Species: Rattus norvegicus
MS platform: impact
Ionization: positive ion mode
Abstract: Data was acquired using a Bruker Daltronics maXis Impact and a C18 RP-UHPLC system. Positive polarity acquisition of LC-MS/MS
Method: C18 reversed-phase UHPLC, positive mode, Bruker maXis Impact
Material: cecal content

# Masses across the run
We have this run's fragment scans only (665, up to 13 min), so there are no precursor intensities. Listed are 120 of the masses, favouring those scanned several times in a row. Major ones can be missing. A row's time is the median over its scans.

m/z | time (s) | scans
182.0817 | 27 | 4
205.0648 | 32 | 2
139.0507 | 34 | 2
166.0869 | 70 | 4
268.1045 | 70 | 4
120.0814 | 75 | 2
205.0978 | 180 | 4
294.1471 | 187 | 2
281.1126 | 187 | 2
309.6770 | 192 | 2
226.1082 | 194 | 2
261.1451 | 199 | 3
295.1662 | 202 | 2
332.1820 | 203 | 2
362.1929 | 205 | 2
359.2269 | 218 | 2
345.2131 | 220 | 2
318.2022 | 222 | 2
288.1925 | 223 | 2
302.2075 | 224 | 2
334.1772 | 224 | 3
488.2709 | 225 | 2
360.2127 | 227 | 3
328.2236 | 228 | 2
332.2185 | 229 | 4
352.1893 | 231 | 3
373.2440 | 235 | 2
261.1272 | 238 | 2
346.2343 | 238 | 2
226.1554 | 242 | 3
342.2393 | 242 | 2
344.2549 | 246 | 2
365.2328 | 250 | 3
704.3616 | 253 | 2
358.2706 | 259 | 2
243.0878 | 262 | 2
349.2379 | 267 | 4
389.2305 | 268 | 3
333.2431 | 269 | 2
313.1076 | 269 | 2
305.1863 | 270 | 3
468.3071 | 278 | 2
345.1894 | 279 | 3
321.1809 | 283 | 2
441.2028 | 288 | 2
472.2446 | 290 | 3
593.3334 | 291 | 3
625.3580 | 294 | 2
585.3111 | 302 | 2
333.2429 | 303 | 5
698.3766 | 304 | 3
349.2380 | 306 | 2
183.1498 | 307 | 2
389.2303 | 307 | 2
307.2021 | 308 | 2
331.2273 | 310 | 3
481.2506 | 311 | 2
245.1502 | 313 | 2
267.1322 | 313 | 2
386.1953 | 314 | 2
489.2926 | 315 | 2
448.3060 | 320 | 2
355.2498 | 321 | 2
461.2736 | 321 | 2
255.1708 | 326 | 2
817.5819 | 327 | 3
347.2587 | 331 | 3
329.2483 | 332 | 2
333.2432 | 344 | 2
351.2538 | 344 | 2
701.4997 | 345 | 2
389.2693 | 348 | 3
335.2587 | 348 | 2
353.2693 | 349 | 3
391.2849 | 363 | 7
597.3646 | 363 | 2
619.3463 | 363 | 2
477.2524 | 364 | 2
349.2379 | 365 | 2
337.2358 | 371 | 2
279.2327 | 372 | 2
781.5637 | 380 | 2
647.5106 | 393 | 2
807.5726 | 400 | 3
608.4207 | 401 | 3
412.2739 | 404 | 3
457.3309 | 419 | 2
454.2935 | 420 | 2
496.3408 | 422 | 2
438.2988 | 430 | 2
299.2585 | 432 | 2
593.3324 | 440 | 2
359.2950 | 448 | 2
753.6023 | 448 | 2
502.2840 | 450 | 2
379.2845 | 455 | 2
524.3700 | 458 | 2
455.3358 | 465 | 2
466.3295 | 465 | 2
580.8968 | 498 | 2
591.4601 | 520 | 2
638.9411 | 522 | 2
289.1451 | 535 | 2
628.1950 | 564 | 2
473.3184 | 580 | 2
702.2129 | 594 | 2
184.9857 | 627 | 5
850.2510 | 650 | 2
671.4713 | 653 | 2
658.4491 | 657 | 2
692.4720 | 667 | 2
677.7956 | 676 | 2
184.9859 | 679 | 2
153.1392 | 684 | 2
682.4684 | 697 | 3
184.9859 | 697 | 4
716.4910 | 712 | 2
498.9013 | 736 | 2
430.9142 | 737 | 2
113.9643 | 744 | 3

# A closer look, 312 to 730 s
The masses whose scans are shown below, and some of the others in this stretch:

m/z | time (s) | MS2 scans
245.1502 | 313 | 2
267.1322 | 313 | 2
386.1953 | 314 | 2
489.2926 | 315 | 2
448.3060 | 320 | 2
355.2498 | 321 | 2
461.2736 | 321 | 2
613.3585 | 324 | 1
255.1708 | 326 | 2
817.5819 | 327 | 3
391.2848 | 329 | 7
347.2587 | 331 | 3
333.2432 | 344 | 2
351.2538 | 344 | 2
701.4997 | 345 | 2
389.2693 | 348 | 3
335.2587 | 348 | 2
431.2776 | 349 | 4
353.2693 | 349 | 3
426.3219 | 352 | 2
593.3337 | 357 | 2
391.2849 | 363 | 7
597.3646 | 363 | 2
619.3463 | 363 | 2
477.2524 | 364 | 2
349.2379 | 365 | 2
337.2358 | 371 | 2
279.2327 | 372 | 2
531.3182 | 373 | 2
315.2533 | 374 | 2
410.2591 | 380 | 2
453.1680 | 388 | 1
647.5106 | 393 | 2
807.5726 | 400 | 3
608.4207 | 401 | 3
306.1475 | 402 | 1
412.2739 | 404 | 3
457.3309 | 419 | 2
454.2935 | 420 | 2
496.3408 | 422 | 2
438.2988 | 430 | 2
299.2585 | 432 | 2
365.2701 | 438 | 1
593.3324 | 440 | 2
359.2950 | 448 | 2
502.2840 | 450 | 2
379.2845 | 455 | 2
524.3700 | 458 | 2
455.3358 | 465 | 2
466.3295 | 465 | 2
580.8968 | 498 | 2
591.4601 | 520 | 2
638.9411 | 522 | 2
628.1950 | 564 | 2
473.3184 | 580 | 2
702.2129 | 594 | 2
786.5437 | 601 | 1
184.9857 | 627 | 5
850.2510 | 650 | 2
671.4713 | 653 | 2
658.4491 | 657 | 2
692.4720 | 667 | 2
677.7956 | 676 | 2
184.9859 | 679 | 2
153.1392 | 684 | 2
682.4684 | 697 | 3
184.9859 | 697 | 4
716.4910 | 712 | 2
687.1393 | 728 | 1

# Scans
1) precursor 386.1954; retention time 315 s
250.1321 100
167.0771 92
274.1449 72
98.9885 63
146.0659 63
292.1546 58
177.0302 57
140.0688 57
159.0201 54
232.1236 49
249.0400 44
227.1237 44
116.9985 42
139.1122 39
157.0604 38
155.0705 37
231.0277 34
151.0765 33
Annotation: Small ions: 151.0765 C9H11O2+. No confident formula. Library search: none.

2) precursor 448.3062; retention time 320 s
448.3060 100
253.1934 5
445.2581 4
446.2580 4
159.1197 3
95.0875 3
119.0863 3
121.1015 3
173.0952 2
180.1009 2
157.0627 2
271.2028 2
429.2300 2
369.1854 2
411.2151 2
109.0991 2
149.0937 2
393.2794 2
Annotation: Best ion formula, uncertain: C26H42NO5+.

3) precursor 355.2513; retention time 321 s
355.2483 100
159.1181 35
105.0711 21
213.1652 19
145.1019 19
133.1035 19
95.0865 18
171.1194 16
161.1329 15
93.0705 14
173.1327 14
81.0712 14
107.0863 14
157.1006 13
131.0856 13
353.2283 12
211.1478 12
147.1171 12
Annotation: Small ions: 161.1329 C12H17+, 147.1171 C11H15+, 145.1019 C11H13+, 131.0856 C10H11+, 107.0863 C8H11+, 105.0711 C8H9+, 95.0865 C7H11+, 93.0705 C7H9+. Candidate ion formulas, none certain: C19H36N2O2P+, score 0.26. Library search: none.

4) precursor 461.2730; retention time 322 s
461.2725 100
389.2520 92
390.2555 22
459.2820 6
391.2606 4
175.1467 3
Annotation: C21H42NaO9+; most likely C21H42O9 as [M+Na]+. No structure assigned.
Candidates for C21H42O9 [M+Na]+, with the chance of each: CC(O)COC(C)COC(C)COC(C)COC(C)COC(C)COCCC(=O)O: 0.24; CC(O)COC(C)COC(C)COC(C)COC(C)COC(C)COC(C)C(=O)O (in silico): 0.11; other: 0.65
Assigned peaks: 461.2725 = C21H42NaO9+ (precursor); 389.2520 = C18H38NaO7+ (C3H4O2 lost)

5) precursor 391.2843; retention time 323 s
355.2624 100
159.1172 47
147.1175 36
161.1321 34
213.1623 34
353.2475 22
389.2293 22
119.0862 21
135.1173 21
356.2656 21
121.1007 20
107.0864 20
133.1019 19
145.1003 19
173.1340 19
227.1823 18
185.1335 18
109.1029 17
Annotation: Composition C24H39O4+; not identified further. This scan alone may not settle the call.

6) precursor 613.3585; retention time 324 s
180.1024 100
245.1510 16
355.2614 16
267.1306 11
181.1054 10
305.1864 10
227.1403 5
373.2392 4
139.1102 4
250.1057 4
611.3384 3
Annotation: Best ion formula, uncertain: C33H49N4O7+. This scan alone may not settle the call.
Assigned peaks: 355.2614 = C19H35N2O4+; 305.1864 = C17H25N2O3+; 267.1306 = C8H19N4O6+; 245.1510 = C11H21N2O4+; 227.1403 = C11H19N2O3+; 180.1024 = C10H14NO2+

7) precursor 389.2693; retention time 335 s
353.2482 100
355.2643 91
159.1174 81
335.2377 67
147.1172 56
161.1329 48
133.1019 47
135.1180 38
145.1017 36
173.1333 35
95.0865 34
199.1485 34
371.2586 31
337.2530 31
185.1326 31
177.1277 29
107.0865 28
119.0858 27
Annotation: Composition C24H37O4+; not identified further. Class: Steroids and steroid derivatives.
Candidates, with the chance of each: 3,12-Diketocholanic acid, CC(CCC(=O)O)C1CCC2C3CCC4CC(=O)CCC4(C)C3CC(=O)C12C as [M+H]+: 0.27; CC(CCC(=O)O)C1CCC2C3C(=O)C(O)C4CC(O)CCC4(C)C3CCC12C as [M+H-H2O]+: 0.06; 7-Ketodeoxycholic acid, CC(CCC(=O)O)C1CCC2C3C(=O)CC4CC(O)CCC4(C)C3CC(O)C12C as [M+H-H2O]+: 0.04; 3,7-Diketocholanic acid, CC(CCC(=O)O)C1CCC2C3C(=O)CC4CC(=O)CCC4(C)C3CCC12C as [M+H]+: 0.03; CC(CCC(=O)O)C1CCC2C3C(=O)CC4CC(O)CCC4(C)C3C(O)CC12C as [M+H-H2O]+: 0.03; other: 0.57
Assigned peaks: 371.2586 = C24H35O3+ (H2O lost); 353.2482 = C24H33O2+ (2 H2O lost); 335.2377 = C24H31O+ (3 H2O lost); 199.1485 = C15H19+ (C9H18O4 lost); 185.1326 = C14H17+; 177.1277 = C12H17O+; 173.1333 = C13H17+; 161.1329 = C12H17+; 159.1174 = C12H15+; 147.1172 = C11H15+; 145.1017 = C11H13+; 135.1180 = C10H15+; 133.1019 = C10H13+; 119.0858 = C9H11+; 107.0865 = C8H11+; 95.0865 = C7H11+

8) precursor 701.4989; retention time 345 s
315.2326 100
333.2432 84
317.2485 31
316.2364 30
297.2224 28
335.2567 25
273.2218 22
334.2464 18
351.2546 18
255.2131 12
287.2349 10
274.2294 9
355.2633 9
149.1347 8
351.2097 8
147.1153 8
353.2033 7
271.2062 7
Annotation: Best ion formula, uncertain: C42H69O8+. Class: Steroids and steroid derivatives.
Assigned peaks: 355.2633 = C24H35O2+; 351.2546 = C21H35O4+; 333.2432 = C21H33O3+; 317.2485 = C21H33O2+; 315.2326 = C21H31O2+; 297.2224 = C21H29O+; 273.2218 = C19H29O+; 271.2062 = C19H27O+; 255.2131 = C19H27+

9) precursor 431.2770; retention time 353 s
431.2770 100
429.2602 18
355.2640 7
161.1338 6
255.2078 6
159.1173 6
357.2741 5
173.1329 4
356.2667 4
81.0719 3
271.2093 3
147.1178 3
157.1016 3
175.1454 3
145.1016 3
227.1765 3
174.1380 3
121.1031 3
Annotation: Composition C24H40NaO5+; not identified further.

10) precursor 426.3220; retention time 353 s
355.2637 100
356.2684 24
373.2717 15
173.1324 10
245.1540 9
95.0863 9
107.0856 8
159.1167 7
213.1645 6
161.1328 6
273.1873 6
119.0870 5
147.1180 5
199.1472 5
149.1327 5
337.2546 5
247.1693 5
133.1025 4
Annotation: Tentative: cholic acid (C24H40O5, [M+NH4]+), CC(CCC(=O)O)C1CCC2C3C(O)CC4CC(O)CCC4(C)C3CC(O)C12C, or a close isomer. Compound class: Lipids and lipid-like molecules / Steroids and steroid derivatives.
Assigned peaks: 355.2637 = C24H35O2+; 337.2546 = C24H33O+; 213.1645 = C16H21+; 173.1324 = C13H17+; 161.1328 = C12H17+; 159.1167 = C12H15+; 149.1327 = C11H17+; 147.1180 = C11H15+; 133.1025 = C10H13+; 119.0870 = C9H11+; 107.0856 = C8H11+; 95.0863 = C7H11+

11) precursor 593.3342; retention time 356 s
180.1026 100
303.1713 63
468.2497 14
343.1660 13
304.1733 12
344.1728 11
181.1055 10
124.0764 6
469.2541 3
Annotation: Tentatively Urobilinogen, CCC1=C(C)C(Cc2[nH]c(Cc3[nH]c(CC4NC(=O)C(C)=C4CC)c(C)c3CCC(=O)O)c(CCC(=O)O)c2C)NC1=O (C33H44N4O6, [M+H]+).
Candidates for C33H44N4O6 [M+H]+, with the chance of each: Urobilinogen, CCC1=C(C)C(Cc2[nH]c(Cc3[nH]c(CC4NC(=O)C(C)=C4CC)c(C)c3CCC(=O)O)c(CCC(=O)O)c2C)NC1=O: 0.69; CCC1=C(C)C(Cc2[nH]c(Cc3[nH]c(CC4NC(=O)C(CC)=C4C)c(C)c3CCC(=O)O)c(CCC(=O)O)c2C)NC1=O: 0.06; other: 0.25
Assigned peaks: 468.2497 = C26H34N3O5+ (C7H11NO lost); 344.1728 = C19H24N2O4+•; 343.1660 = C19H23N2O4+; 303.1713 = C17H23N2O3+; 180.1026 = C10H14NO2+; 124.0764 = C7H10NO+

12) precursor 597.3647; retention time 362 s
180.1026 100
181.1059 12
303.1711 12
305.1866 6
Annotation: [M+H]+ of C33H48N4O6, probably Stercobilinogen, CCC1C(=O)NC(Cc2[nH]c(Cc3[nH]c(CC4NC(=O)C(C)C4CC)c(C)c3CCC(=O)O)c(CCC(=O)O)c2C)C1C. Class: Tetrapyrroles and derivatives.
Candidates for C33H48N4O6 [M+H]+, with the chance of each: Stercobilinogen, CCC1C(=O)NC(Cc2[nH]c(Cc3[nH]c(CC4NC(=O)C(C)C4CC)c(C)c3CCC(=O)O)c(CCC(=O)O)c2C)C1C: 0.71; other: 0.29
Assigned peaks: 305.1866 = C17H25N2O3+; 303.1711 = C17H23N2O3+; 180.1026 = C10H14NO2+

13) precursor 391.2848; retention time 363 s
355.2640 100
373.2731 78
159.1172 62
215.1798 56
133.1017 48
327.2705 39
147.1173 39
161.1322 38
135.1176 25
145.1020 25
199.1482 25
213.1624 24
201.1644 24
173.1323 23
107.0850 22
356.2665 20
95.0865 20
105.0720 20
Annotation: C24H39O4+; most likely C24H38O4 as [M+H]+. No structure assigned.
Candidates for C24H38O4 [M+H]+, with the chance of each: CC(CCC(=O)O)C1CCC2C3CC(=O)C4CC(O)CCC4(C)C3CCC12C: 0.09; 3beta,7beta-Dihydroxychol-5-en-24-oic Acid, CC(CCC(=O)O)C1CCC2C3C(O)C=C4CC(O)CCC4(C)C3CCC12C: 0.05; other: 0.86
Assigned peaks: 355.2640 = C24H35O2+ (2 H2O lost); 327.2705 = C23H35O+ (CH2O2 + H2O lost); 215.1798 = C16H23+ (C8H16O4 lost); 201.1644 = C15H21+ (C9H18O4 lost); 199.1482 = C15H19+ (C9H20O4 lost); 173.1323 = C13H17+; 161.1322 = C12H17+; 159.1172 = C12H15+; 147.1173 = C11H15+; 145.1020 = C11H13+; 135.1176 = C10H15+; 133.1017 = C10H13+; 95.0865 = C7H11+

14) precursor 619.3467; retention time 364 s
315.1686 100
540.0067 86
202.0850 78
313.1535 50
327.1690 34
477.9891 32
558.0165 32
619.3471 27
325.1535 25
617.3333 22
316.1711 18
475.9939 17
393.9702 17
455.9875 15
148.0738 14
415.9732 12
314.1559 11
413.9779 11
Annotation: Elutes with scan 12, and together they fit one molecule, C33H48N4O6, as [M+H]+ there and [M+Na]+ here. Tentatively Stercobilinogen, CCC1C(=O)NC(Cc2[nH]c(Cc3[nH]c(CC4NC(=O)C(C)C4CC)c(C)c3CCC(=O)O)c(CCC(=O)O)c2C)C1C (C33H48N4O6, [M+Na]+).
Candidates for C33H48N4O6 [M+Na]+, with the chance of each: Stercobilinogen, CCC1C(=O)NC(Cc2[nH]c(Cc3[nH]c(CC4NC(=O)C(C)C4CC)c(C)c3CCC(=O)O)c(CCC(=O)O)c2C)C1C: 0.70; other: 0.30
Assigned peaks: 619.3471 = C33H48N4NaO6+ (precursor); 202.0850 = C10H13NNaO2+; 148.0738 = C7H11NNaO+

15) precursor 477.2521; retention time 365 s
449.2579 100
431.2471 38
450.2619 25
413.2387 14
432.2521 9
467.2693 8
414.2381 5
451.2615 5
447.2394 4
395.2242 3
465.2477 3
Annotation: Precursor loses CO to 449.2579, CH2O2 to 431.2471, CH2O2 + H2O to 413.2387. No confident formula. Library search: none.

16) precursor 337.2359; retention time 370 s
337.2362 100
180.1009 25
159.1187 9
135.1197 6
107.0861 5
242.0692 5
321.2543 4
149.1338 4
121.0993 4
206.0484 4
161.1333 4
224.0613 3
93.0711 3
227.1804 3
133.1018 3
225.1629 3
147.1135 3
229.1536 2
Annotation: Best ion formula, uncertain: C18H34NaO4+. This scan alone may not settle the call.

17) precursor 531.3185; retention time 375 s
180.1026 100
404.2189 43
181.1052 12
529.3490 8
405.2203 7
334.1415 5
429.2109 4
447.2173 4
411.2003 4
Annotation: Candidate ion formulas, none certain: C28H43N4O6+, score 0.12. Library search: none.

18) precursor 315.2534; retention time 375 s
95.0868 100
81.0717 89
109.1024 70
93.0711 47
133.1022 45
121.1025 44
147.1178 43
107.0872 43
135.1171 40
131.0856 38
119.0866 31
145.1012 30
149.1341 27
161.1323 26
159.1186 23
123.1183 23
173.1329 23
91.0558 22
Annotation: C18H35O4+; most likely C18H34O4 as [M+H]+. No structure assigned.
Candidates for C18H34O4 [M+H]+, with the chance of each: 18-hydroxy-(9,10)-epoxy-octadecanoate, O=C(O)CCCCCCCC1OC1CCCCCCCCO: 0.11; other: 0.89
Assigned peaks: 173.1329 = C13H17+; 161.1323 = C12H17+; 149.1341 = C11H17+; 147.1178 = C11H15+; 145.1012 = C11H13+; 135.1171 = C10H15+; 133.1022 = C10H13+; 131.0856 = C10H11+; 123.1183 = C9H15+ (C9H20O4 lost); 121.1025 = C9H13+; 119.0866 = C9H11+; 109.1024 = C8H13+; 95.0868 = C7H11+; 93.0711 = C7H9+

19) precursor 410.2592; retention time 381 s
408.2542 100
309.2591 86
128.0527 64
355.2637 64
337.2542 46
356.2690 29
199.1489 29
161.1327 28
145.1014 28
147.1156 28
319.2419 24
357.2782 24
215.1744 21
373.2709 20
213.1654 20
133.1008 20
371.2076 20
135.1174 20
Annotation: Small ions: 161.1327 C12H17+, 145.1014 C11H13+, 135.1174 C10H15+. No confident formula. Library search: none.

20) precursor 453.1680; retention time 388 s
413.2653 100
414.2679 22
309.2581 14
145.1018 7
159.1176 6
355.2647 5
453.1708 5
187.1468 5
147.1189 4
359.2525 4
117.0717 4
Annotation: Small ions: 159.1176 C12H15+, 145.1018 C11H13+. No confident formula. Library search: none.

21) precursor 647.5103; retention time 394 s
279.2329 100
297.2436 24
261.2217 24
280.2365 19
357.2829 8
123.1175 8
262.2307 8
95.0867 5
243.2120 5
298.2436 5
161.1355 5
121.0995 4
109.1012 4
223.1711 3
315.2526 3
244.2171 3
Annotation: Best ion formula, uncertain: C36H71O9+.
Assigned peaks: 297.2436 = C18H33O3+; 279.2329 = C18H31O2+; 261.2217 = C18H29O+; 243.2120 = C18H27+; 123.1175 = C9H15+; 95.0867 = C7H11+

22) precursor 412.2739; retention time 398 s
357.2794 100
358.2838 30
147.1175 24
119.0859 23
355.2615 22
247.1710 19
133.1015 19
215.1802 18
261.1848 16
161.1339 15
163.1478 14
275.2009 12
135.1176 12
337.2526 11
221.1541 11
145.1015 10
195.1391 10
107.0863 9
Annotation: Small ions: 161.1339 C12H17+, 147.1175 C11H15+, 145.1015 C11H13+, 135.1176 C10H15+, 133.1015 C10H13+, 119.0859 C9H11+, 107.0863 C8H11+. No confident formula. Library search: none.

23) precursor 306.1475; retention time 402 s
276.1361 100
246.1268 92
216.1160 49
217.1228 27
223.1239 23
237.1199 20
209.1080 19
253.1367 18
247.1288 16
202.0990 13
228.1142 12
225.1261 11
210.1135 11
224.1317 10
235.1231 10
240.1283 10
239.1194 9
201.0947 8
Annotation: Precursor loses C2H4O2 to 246.1268. Candidate ion formulas, none certain: C13H25NO5P+, score 0.27. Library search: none.

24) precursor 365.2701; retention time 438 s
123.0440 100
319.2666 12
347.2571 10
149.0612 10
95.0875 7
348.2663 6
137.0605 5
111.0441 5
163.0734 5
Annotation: C22H37O4+; most likely C22H36O4 as [M+H]+. No structure assigned.
Assigned peaks: 149.0612 = C9H9O2+; 137.0605 = C8H9O2+; 123.0440 = C7H7O2+; 111.0441 = C6H7O2+

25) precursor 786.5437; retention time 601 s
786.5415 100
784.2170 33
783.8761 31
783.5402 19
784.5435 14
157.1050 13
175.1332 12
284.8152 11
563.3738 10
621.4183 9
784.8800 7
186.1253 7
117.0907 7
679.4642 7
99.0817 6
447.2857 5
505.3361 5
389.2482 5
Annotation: Small ions: 99.0817 C6H11O+. No confident formula. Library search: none.

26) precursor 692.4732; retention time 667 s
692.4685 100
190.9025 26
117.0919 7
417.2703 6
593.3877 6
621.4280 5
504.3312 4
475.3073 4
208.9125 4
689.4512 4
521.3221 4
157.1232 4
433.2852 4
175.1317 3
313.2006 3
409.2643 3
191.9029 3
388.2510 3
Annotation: Small ions: 157.1232 C9H17O2+, 117.0919 C6H13O2+. No confident formula. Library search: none.

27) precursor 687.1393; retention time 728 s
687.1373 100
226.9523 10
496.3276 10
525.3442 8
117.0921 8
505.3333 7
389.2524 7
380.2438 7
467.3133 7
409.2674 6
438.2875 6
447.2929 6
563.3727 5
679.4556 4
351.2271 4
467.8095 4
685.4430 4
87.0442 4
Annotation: Small ions: 117.0921 C6H13O2+, 87.0442 C4H7O2+. No confident formula. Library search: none.

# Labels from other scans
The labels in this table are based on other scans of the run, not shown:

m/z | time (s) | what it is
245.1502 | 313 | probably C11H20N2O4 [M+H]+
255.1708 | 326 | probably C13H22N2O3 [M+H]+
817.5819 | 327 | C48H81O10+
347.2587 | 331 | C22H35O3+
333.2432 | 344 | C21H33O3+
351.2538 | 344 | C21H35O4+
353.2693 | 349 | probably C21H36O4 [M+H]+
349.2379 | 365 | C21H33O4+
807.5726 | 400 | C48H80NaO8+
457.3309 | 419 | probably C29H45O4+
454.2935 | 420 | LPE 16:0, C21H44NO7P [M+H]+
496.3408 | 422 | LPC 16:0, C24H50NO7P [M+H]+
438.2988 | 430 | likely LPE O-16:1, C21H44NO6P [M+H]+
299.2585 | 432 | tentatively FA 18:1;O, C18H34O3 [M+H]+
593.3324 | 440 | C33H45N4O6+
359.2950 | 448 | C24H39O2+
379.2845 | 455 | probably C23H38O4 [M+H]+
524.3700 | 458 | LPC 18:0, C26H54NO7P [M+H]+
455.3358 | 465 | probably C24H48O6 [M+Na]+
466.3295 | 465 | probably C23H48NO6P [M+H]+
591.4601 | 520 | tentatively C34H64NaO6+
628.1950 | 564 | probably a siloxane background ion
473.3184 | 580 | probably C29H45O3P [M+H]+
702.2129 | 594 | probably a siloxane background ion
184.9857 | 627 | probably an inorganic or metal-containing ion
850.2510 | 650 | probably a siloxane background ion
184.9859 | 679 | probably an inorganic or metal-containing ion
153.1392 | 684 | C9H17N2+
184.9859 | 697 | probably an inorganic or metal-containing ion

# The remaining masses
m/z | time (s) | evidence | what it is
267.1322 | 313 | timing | probably [M+Na]+ of the molecule that gives 245.1502 (C11H20N2O4)
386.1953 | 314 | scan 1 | unassigned
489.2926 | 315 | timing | probably [2M+H]+ of the molecule that gives 245.1502 (C11H20N2O4)
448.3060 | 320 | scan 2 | tentatively C26H42NO5+
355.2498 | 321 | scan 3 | unassigned
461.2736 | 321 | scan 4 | probably C21H42O9 [M+Na]+
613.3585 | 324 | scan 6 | tentatively C33H49N4O7+
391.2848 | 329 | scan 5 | probably C24H39O4+
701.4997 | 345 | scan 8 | tentatively C42H69O8+
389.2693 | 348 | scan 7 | C24H37O4+
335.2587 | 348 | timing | probably [M+H-H2O]+ of the molecule that gives 353.2693 (C21H36O4)
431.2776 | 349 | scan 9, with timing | probably [M+Na]+ of the molecule that gives 426.3219 (tentatively cholic acid or an isomer)
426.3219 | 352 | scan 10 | tentatively cholic acid or an isomer, C24H40O5 [M+NH4]+
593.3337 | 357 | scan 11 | tentatively Urobilinogen, C33H44N4O6 [M+H]+
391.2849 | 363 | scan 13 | probably C24H38O4 [M+H]+
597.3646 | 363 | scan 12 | likely Stercobilinogen, C33H48N4O6 [M+H]+
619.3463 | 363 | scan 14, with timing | probably [M+Na]+ of the molecule that gives 597.3646 (likely Stercobilinogen)
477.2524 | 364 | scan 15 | unassigned
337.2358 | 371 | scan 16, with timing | probably [M+Na]+ of the molecule that gives 315.2533 (C18H34O4)
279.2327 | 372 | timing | probably [M+H-2H2O]+ of the molecule that gives 315.2533 (C18H34O4)
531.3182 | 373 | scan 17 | unassigned
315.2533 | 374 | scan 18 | probably C18H34O4 [M+H]+
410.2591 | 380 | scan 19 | unassigned
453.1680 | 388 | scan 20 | unassigned
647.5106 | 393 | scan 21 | tentatively C36H71O9+
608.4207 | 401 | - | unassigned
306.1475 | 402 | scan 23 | unassigned
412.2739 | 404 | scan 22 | unassigned
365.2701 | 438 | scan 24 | probably C22H36O4 [M+H]+
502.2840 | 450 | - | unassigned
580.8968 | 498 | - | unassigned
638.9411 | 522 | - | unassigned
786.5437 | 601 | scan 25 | unassigned
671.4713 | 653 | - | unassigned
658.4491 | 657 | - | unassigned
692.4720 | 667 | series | likely an ethoxylated polymer, in a series with steps of C2H4O
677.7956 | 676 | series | likely an ethoxylated polymer, in a series with steps of C2H4O
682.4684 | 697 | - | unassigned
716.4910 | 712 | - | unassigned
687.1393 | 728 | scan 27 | unassigned

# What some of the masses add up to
- At 313 s, 3 masses probably come from one molecule, C11H20N2O4: 245.1502 [M+H]+, 267.1322 [M+Na]+ and 489.2926 [2M+H]+.
- At 349 s, 2 masses probably come from one molecule, C21H36O4: 353.2693 [M+H]+ and 335.2587 [M+H-H2O]+.
- At 352 s, 2 masses probably come from one molecule, tentatively cholic acid or an isomer (C24H40O5): 426.3219 [M+NH4]+ and 431.2776 [M+Na]+.
- At 363 s, 2 masses probably come from one molecule, likely Stercobilinogen (C33H48N4O6): 597.3646 [M+H]+ and 619.3463 [M+Na]+.
- At 374 s, 3 masses probably come from one molecule, C18H34O4: 315.2533 [M+H]+, 337.2358 [M+Na]+ and 279.2327 [M+H-2H2O]+.